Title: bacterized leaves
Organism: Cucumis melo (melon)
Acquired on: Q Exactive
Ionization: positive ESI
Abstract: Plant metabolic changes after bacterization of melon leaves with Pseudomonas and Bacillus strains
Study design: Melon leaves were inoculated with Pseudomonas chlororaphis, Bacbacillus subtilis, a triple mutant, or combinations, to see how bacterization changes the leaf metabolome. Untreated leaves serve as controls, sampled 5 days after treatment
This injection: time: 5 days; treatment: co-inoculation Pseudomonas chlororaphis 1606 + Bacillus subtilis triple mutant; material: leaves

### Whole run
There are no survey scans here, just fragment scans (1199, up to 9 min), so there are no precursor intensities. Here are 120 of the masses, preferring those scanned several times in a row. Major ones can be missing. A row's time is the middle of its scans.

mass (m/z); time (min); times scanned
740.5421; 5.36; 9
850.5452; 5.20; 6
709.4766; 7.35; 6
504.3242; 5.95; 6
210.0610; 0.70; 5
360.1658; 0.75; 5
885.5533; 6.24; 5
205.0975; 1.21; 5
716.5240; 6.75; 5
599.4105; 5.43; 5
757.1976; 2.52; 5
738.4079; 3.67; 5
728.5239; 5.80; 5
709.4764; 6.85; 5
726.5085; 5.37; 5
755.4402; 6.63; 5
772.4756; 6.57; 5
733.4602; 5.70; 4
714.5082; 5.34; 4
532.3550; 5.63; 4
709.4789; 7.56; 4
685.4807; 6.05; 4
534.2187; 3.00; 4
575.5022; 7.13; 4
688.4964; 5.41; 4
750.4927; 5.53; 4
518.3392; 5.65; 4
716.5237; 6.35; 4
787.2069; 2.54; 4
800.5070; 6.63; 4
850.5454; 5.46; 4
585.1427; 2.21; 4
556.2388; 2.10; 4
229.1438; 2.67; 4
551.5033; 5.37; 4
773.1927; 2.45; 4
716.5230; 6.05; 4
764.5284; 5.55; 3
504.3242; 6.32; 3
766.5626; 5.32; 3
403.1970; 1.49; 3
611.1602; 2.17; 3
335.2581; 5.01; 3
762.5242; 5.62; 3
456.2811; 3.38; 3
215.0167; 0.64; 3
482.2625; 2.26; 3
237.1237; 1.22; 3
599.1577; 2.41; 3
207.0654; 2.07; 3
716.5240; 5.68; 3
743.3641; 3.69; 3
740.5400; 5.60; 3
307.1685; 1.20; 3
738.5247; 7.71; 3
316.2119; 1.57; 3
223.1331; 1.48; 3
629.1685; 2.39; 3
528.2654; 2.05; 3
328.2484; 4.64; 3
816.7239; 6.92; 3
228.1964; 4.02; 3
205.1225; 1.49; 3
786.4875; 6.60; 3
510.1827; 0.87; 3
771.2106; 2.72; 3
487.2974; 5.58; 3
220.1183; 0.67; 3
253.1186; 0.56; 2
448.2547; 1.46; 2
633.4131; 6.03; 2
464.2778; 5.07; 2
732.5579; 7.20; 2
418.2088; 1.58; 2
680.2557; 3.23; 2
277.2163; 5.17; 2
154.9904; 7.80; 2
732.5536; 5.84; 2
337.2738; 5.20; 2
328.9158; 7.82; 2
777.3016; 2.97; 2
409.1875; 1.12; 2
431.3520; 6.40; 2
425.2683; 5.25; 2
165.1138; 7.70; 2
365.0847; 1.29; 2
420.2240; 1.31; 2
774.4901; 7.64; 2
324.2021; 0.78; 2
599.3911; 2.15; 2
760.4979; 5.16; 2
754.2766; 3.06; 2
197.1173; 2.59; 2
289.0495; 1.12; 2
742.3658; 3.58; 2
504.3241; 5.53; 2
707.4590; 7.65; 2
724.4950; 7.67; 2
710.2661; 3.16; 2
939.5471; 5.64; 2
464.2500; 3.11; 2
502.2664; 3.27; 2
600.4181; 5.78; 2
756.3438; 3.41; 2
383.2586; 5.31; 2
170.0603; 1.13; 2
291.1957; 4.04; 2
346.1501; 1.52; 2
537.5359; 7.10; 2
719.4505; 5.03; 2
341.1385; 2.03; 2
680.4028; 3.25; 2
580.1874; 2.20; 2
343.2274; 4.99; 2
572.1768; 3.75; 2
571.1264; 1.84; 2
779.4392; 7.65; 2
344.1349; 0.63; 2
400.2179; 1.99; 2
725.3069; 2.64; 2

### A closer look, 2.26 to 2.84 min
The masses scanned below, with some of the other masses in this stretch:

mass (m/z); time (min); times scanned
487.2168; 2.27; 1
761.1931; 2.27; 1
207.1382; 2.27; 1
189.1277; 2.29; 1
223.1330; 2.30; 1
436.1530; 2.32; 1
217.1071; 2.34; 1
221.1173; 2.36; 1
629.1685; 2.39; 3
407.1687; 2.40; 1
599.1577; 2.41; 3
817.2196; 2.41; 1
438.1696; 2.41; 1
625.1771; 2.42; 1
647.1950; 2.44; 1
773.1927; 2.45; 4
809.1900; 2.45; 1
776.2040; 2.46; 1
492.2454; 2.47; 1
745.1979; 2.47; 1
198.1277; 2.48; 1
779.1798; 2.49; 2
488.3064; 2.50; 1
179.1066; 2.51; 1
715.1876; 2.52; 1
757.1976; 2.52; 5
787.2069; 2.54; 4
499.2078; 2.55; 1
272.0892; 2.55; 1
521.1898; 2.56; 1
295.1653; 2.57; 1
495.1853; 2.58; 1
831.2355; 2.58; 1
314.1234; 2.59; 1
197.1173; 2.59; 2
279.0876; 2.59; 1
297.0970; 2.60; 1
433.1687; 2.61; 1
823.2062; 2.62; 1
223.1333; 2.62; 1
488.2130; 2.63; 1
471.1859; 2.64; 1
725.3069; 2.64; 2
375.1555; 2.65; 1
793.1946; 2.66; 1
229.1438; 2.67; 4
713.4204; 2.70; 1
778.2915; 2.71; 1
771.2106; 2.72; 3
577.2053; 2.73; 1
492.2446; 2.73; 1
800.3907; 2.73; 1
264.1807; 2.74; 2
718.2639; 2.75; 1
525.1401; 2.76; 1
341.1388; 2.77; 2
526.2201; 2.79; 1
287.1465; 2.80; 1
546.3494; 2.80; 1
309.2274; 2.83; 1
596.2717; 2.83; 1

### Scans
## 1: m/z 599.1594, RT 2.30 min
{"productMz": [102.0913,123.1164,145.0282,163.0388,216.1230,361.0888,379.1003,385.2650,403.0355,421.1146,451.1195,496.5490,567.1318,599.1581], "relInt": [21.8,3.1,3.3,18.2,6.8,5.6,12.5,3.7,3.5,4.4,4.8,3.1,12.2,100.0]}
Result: Mass differences fit CH4O to 567.1318. Likely formula C24H32O16 ([M+Na]+, ion C24H32NaO16+). A better scan would help confirm this. Confidence 0.80.

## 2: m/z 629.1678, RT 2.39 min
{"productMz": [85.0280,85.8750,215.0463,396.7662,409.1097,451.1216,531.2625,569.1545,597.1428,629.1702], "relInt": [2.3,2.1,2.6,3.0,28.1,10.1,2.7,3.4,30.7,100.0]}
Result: Mass differences fit CH4O to 597.1428. Likely formula C25H34O17 ([M+Na]+, ion C25H34NaO17+). Confidence 0.71.

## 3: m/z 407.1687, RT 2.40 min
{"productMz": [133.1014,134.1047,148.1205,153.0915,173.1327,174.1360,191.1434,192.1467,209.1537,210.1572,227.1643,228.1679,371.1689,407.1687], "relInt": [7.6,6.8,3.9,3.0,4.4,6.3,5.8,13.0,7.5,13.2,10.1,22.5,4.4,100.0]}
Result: Tentative composition C19H28NaO8+. This ion alone may not settle the call.

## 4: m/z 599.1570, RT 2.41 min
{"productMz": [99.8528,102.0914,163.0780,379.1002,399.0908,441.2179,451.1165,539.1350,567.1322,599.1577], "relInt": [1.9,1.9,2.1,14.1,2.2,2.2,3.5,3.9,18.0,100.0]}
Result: Mass differences fit CH4O to 567.1322, C2H4O2 to 539.1350. Likely formula C24H32O16 ([M+Na]+, ion C24H32NaO16+). A better scan would help confirm this. Confidence 0.79.

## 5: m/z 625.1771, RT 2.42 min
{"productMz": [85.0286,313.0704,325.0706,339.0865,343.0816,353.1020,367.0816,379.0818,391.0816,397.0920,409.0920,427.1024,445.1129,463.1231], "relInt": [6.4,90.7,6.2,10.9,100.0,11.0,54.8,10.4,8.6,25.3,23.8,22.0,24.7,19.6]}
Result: The ion is C28H33O16+. Confidence 1.00. Likely class: Flavonoids.

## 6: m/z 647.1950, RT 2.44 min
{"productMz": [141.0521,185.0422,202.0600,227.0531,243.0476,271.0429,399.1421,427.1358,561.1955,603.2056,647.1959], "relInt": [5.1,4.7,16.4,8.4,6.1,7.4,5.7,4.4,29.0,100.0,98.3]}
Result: Likely formula C29H36O15 ([M+Na]+, ion C29H36NaO15+). Confidence 0.91.
Structure candidates for C29H36O15 [M+Na]+, most likely first:
  COc1cc(C=CCO)ccc1OC(CO)C(O)c1ccc(OC2OC(COC(=O)CC(=O)O)C(O)C(O)C2O)c(OC)c1 (in silico), p=15%
  other, p=85%

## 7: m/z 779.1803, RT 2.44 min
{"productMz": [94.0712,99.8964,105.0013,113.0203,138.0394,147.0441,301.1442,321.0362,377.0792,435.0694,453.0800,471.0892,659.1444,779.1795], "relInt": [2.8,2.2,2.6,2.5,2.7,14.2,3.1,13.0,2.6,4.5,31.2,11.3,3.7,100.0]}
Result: [M+Na]+ of C36H36O18: Isoorientin 2''-[p-coumaroyl-(->6)-glucoside], O=C(C=Cc1ccc(O)cc1)OCC1OC(OC2C(c3c(O)cc4oc(-c5ccc(O)c(O)c5)cc(=O)c4c3O)OC(CO)C(O)C2O)C(O)C(O)C1O, or an isomer much like it. Confidence 0.95. Likely class: Flavonoids.
Structure candidates for C36H36O18 [M+Na]+, most likely first:
  Isoorientin 2''-[p-coumaroyl-(->6)-glucoside], O=C(C=Cc1ccc(O)cc1)OCC1OC(OC2C(c3c(O)cc4oc(-c5ccc(O)c(O)c5)cc(=O)c4c3O)OC(CO)C(O)C2O)C(O)C(O)C1O, p=25%
  other, p=75%

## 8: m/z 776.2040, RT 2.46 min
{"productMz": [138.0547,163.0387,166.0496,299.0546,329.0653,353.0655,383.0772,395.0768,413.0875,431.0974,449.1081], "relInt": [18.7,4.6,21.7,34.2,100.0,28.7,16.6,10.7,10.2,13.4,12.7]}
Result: Likely formula C35H37NO19 ([M+H]+, ion C35H38NO19+). Confidence 0.74. Likely class: Flavonoids.

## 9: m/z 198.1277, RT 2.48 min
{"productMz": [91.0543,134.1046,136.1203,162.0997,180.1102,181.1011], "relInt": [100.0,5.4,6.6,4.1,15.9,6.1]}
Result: The ion is C14H16N+. Confidence 1.00. Likely class: Benzene and substituted derivatives.

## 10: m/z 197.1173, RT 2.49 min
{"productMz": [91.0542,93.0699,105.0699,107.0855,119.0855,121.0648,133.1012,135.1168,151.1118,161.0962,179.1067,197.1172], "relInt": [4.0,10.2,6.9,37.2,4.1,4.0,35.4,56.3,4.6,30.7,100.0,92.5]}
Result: [M+H]+, C11H16O3, CC1(C)CC(O)CC2(C)OC(=O)C=C12, Loliolide [level 2]. Compound class: Organoheterocyclic compounds / Benzofurans.

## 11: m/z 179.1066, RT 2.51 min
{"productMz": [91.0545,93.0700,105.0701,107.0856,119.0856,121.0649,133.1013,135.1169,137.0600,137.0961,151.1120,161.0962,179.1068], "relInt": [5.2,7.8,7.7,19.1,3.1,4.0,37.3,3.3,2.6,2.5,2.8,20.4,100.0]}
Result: Appears at about the same time as scan 10, and together they fit one molecule, C11H16O3, as [M+H]+ there and [M+H-H2O]+ here. The ion is then C11H15O2+.

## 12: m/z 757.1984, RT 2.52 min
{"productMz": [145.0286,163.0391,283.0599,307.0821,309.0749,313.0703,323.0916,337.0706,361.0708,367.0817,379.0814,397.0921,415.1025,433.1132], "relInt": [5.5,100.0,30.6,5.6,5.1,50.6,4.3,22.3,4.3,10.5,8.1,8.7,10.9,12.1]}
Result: Elutes with scan 7, and together they fit one molecule, C36H36O18, as [M+Na]+ there and [M+H]+ here. Without that clue: Tentatively O=C(C=Cc1ccc(O)c(O)c1)OCC1OC(OC2C(c3c(O)cc4oc(-c5ccc(O)cc5)cc(=O)c4c3O)OC(CO)C(O)C2O)C(O)C(O)C1O or a related isomer (C36H36O18, [M+H]+). Confidence 0.53.
Structure candidates for C36H36O18 [M+H]+, most likely first:
  O=C(C=Cc1ccc(O)c(O)c1)OCC1OC(OC2C(c3c(O)cc4oc(-c5ccc(O)cc5)cc(=O)c4c3O)OC(CO)C(O)C2O)C(O)C(O)C1O, p=23%
  Isovitexin 7-O-(6'''-caffeoyl)-glucopyranoside, O=C(C=Cc1ccc(O)c(O)c1)OCC1OC(Oc2cc3oc(-c4ccc(O)cc4)cc(=O)c3c(O)c2C2OC(CO)C(O)C(O)C2O)C(O)C(O)C1O, p=8%
  other, p=69%

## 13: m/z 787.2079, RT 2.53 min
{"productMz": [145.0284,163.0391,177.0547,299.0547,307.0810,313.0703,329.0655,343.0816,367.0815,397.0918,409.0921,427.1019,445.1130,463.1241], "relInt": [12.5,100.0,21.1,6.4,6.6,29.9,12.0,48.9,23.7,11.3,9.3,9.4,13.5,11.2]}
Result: Likely formula C37H38O19 ([M+H]+, ion C37H39O19+). Confidence 0.99. Likely class: Flavonoids.
Structure candidates for C37H38O19 [M+H]+, most likely first:
  COc1cc(-c2cc(=O)c3c(O)c(C4OC(CO)C(O)C(O)C4OC4OC(COC(=O)C=Cc5ccc(O)c(O)c5)C(O)C(O)C4O)c(O)cc3o2)ccc1O (in silico), p=9%
  COc1cc2oc(-c3ccc(O)c(O)c3)cc(=O)c2c(O)c1C1OC(CO)C(O)C(O)C1OC1OC(COC(=O)C=Cc2ccc(O)c(O)c2)C(O)C(O)C1O (in silico), p=6%
  other, p=85%

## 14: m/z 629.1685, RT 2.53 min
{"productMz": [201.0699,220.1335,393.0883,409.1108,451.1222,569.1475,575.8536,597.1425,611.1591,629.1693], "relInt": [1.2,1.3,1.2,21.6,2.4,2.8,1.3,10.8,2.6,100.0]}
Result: Mass differences fit H2O to 611.1591, CH4O to 597.1425, C2H4O2 to 569.1475. Likely formula C25H34O17 ([M+Na]+, ion C25H34NaO17+). Confidence 0.71.

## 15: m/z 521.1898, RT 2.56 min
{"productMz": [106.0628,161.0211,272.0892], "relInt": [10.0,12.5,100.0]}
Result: The ion is C26H30N2NaO8+. Confidence 0.97.

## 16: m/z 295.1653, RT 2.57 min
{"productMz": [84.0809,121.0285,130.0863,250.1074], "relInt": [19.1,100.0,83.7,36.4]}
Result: Formula C15H22N2O4 ([M+H]+), rings plus double bonds: 6. No structure assigned.

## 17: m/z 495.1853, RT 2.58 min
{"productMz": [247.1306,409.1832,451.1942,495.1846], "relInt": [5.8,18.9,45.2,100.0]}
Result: Likely formula C22H32O11 ([M+Na]+, ion C22H32NaO11+). Confidence 0.95.

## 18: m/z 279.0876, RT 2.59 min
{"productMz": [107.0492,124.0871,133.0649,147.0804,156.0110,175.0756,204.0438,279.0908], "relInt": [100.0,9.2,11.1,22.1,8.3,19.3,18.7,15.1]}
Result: Tentative composition C14H15O6+. This ion alone may not settle the call. Confidence 0.63.

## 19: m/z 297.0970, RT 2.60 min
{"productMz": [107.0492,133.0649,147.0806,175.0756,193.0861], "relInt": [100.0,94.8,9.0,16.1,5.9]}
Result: The ion is C14H17O7+. Confidence 0.95.

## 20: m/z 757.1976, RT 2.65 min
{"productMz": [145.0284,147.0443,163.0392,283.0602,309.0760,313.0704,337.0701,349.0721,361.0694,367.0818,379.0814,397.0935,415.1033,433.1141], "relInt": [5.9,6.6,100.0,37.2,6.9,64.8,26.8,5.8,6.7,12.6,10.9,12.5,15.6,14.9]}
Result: This mass peaks at the same time as that of scan 7, and together they fit one molecule, C36H36O18, as [M+Na]+ there and [M+H]+ here. From this scan alone: Tentatively O=C(C=Cc1ccc(O)c(O)c1)OCC1OC(OC2C(c3c(O)cc4oc(-c5ccc(O)cc5)cc(=O)c4c3O)OC(CO)C(O)C2O)C(O)C(O)C1O or a related isomer (C36H36O18, [M+H]+). Confidence 0.53.
Structure candidates for C36H36O18 [M+H]+, most likely first:
  O=C(C=Cc1ccc(O)c(O)c1)OCC1OC(OC2C(c3c(O)cc4oc(-c5ccc(O)cc5)cc(=O)c4c3O)OC(CO)C(O)C2O)C(O)C(O)C1O, p=23%
  Isovitexin 7-O-(6'''-caffeoyl)-glucopyranoside, O=C(C=Cc1ccc(O)c(O)c1)OCC1OC(Oc2cc3oc(-c4ccc(O)cc4)cc(=O)c3c(O)c2C2OC(CO)C(O)C(O)C2O)C(O)C(O)C1O, p=8%
  other, p=69%

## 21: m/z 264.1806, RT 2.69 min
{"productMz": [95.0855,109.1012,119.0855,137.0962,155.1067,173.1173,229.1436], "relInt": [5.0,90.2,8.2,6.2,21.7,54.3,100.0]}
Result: Mass differences fit H2O + NH3 to 229.1436, C3H9NO2 to 173.1173. A weak lead: MG 9:1;O, C12H22O5, [M+NH4]+. Confidence 0.57.

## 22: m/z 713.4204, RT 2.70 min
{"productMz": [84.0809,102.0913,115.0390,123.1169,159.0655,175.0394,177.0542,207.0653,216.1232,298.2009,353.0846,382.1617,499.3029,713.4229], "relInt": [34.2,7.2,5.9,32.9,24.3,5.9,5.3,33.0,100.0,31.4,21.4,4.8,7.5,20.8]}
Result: Tentative composition C36H61N2O12+. Confidence 0.67.

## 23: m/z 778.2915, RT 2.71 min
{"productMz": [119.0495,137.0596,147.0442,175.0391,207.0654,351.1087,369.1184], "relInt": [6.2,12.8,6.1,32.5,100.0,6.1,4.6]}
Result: Likely formula C37H44O17 ([M+NH4]+, ion C37H48NO17+). Confidence 0.96.

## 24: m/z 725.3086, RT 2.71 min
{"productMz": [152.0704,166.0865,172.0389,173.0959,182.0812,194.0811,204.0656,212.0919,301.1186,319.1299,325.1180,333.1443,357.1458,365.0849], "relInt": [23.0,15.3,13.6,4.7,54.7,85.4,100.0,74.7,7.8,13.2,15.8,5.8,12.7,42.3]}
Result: Small ions: 166.0865 C9H12NO2+, 152.0704 C8H10NO2+. Tentative formulas, best first: C29H49N4O17+ 0.26. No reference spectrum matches.

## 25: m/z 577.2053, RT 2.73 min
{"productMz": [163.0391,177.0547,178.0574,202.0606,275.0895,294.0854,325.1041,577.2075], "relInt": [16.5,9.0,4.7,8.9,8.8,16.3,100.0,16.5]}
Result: Likely formula C30H34O10 ([M+Na]+, ion C30H34NaO10+). Confidence 0.93.
Structure candidates for C30H34O10 [M+Na]+, most likely first:
  COC1=CC2(C=CC1=O)C(CO)C(c1ccc(O)c(OC)c1)OC2C(CO)Oc1ccc(C=CCO)cc1OC, p=12%
  other, p=88%

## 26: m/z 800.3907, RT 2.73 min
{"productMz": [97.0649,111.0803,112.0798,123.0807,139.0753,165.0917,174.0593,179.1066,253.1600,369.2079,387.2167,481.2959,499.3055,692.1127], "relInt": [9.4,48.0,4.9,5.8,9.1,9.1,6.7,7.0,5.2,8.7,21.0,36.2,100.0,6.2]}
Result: Tentative composition C39H62NO14S+. Confidence 0.53.

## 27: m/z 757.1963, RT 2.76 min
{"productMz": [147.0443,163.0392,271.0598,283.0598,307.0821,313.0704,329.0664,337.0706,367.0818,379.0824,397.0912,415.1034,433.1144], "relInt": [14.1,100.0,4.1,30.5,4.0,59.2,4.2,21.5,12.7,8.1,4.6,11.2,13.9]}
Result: This mass peaks at the same time as that of scan 7, and together they fit one molecule, C36H36O18, as [M+Na]+ there and [M+H]+ here. Without that clue: Tentatively O=C(C=Cc1ccc(O)c(O)c1)OCC1OC(OC2C(c3c(O)cc4oc(-c5ccc(O)cc5)cc(=O)c4c3O)OC(CO)C(O)C2O)C(O)C(O)C1O or a related isomer (C36H36O18, [M+H]+). Confidence 0.52. Likely class: Flavonoids.
Structure candidates for C36H36O18 [M+H]+, most likely first:
  O=C(C=Cc1ccc(O)c(O)c1)OCC1OC(OC2C(c3c(O)cc4oc(-c5ccc(O)cc5)cc(=O)c4c3O)OC(CO)C(O)C2O)C(O)C(O)C1O, p=23%
  Isovitexin 7-O-(6'''-caffeoyl)-glucopyranoside, O=C(C=Cc1ccc(O)c(O)c1)OCC1OC(Oc2cc3oc(-c4ccc(O)cc4)cc(=O)c3c(O)c2C2OC(CO)C(O)C(O)C2O)C(O)C(O)C1O, p=8%
  other, p=69%

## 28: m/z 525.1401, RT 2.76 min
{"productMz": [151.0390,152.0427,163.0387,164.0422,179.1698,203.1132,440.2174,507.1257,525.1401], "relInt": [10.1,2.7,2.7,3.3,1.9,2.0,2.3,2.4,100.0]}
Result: Formula: undetermined. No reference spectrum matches.

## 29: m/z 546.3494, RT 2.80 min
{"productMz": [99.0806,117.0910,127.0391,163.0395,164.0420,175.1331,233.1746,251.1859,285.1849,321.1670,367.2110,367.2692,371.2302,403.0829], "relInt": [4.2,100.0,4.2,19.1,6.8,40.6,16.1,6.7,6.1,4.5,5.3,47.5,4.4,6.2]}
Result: Likely formula C24H48O12 ([M+NH4]+, ion C24H52NO12+). A better scan would help confirm this. Confidence 0.87.
Structure candidates for C24H48O12 [M+NH4]+, most likely first:
  CC(CO)OCC(C)OCC(C)OCC(C)OCC(C)OCC(C)OC1OC(CO)C(O)C(O)C1O (in silico), p=7%
  CC(O)COC(C)COC(C)COC(C)COC(C)COC(C)COC1OC(CO)C(O)C(O)C1O (in silico), p=6%
  other, p=87%

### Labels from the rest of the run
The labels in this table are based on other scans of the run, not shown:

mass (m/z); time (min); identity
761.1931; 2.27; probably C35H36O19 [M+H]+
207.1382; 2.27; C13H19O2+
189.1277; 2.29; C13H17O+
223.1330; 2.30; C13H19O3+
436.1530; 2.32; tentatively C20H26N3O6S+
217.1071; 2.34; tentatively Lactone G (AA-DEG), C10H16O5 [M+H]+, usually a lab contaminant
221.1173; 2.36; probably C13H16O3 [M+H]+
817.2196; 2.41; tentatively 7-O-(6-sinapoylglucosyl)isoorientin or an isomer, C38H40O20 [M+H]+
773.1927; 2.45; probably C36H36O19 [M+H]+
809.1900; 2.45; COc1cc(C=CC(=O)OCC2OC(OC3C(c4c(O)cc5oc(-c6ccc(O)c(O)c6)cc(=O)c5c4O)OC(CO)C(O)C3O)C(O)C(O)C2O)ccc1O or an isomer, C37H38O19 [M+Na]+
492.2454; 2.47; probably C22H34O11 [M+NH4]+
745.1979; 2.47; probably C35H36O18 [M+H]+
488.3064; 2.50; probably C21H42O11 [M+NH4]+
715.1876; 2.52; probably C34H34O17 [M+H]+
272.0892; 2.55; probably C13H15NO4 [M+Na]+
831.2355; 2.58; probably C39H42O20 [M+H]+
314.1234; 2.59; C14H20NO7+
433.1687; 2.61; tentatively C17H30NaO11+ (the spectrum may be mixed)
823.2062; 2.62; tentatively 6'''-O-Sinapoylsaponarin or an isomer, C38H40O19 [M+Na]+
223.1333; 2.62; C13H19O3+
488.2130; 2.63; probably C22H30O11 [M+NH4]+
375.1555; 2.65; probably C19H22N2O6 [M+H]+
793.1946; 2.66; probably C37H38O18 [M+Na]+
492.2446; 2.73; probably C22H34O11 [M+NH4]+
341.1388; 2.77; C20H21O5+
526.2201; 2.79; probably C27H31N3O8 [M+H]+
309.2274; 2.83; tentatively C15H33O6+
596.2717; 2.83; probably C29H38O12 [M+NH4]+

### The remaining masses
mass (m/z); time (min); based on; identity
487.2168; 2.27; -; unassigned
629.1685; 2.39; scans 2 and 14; probably C25H34O17 [M+Na]+
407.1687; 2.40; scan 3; tentatively C19H28NaO8+
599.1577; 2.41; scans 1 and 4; probably C24H32O16 [M+Na]+
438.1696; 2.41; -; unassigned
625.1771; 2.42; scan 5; C28H33O16+
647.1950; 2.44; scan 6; probably C29H36O15 [M+Na]+
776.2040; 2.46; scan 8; probably C35H37NO19 [M+H]+
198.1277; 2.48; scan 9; C14H16N+
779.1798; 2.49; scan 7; Isoorientin 2''-[p-coumaroyl-(->6)-glucoside] or an isomer, C36H36O18 [M+Na]+
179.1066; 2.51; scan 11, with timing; probably [M+H-H2O]+ of the molecule that gives 197.1173 (putatively Loliolide)
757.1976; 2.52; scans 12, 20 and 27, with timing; tentatively O=C(C=Cc1ccc(O)c(O)c1)OCC1OC(OC2C(c3c(O)cc4oc(-c5ccc(O)cc5)cc(=O)c4c3O)OC(CO)C(O)C2O)C(O)C(O)C1O or an isomer, C36H36O18 [M+H]+, though it may just be [M+H]+ of the molecule that gives 779.1798 (C36H36O18)
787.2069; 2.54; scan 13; probably C37H38O19 [M+H]+
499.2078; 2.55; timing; probably [2M+H]+ of the molecule that gives 272.0892 (C13H15NO4)
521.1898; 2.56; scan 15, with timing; probably [2M+Na]+ of the molecule that gives 272.0892 (C13H15NO4)
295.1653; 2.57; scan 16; probably C15H22N2O4 [M+H]+
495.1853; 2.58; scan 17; probably C22H32O11 [M+Na]+
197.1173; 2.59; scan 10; putatively Loliolide, C11H16O3 [M+H]+
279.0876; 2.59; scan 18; tentatively C14H15O6+
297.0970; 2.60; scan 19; C14H17O7+
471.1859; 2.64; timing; probably [M+H]+ of the molecule that gives 488.2130 (C22H30O11)
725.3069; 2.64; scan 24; unassigned
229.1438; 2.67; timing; probably [M+H-H2O]+ of the molecule that gives 264.1807 (tentatively MG 9:1;O)
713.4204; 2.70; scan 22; tentatively C36H61N2O12+
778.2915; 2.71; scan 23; probably C37H44O17 [M+NH4]+
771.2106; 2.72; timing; probably [M+H]+ of the molecule that gives 793.1946 (C37H38O18)
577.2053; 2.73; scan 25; probably C30H34O10 [M+Na]+
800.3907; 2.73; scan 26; tentatively C39H62NO14S+
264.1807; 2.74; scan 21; tentatively MG 9:1;O, C12H22O5 [M+NH4]+
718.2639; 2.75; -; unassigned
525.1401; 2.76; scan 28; unassigned
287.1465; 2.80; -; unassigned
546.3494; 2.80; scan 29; probably C24H48O12 [M+NH4]+

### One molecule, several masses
- At 2.55 min, 3 masses probably come from one molecule, C13H15NO4: 272.0892 [M+Na]+, 499.2078 [2M+H]+ and 521.1898 [2M+Na]+.
- At 2.59 min, 2 masses probably come from one molecule, putatively Loliolide (C11H16O3): 197.1173 [M+H]+ and 179.1066 [M+H-H2O]+.
- At 2.63 min, 2 masses probably come from one molecule, C22H30O11: 488.2130 [M+NH4]+ and 471.1859 [M+H]+.
- At 2.66 min, 2 masses probably come from one molecule, C37H38O18: 793.1946 [M+Na]+ and 771.2106 [M+H]+.
- At 2.74 min, 2 masses probably come from one molecule, tentatively MG 9:1;O (C12H22O5): 264.1807 [M+NH4]+ and 229.1438 [M+H-H2O]+.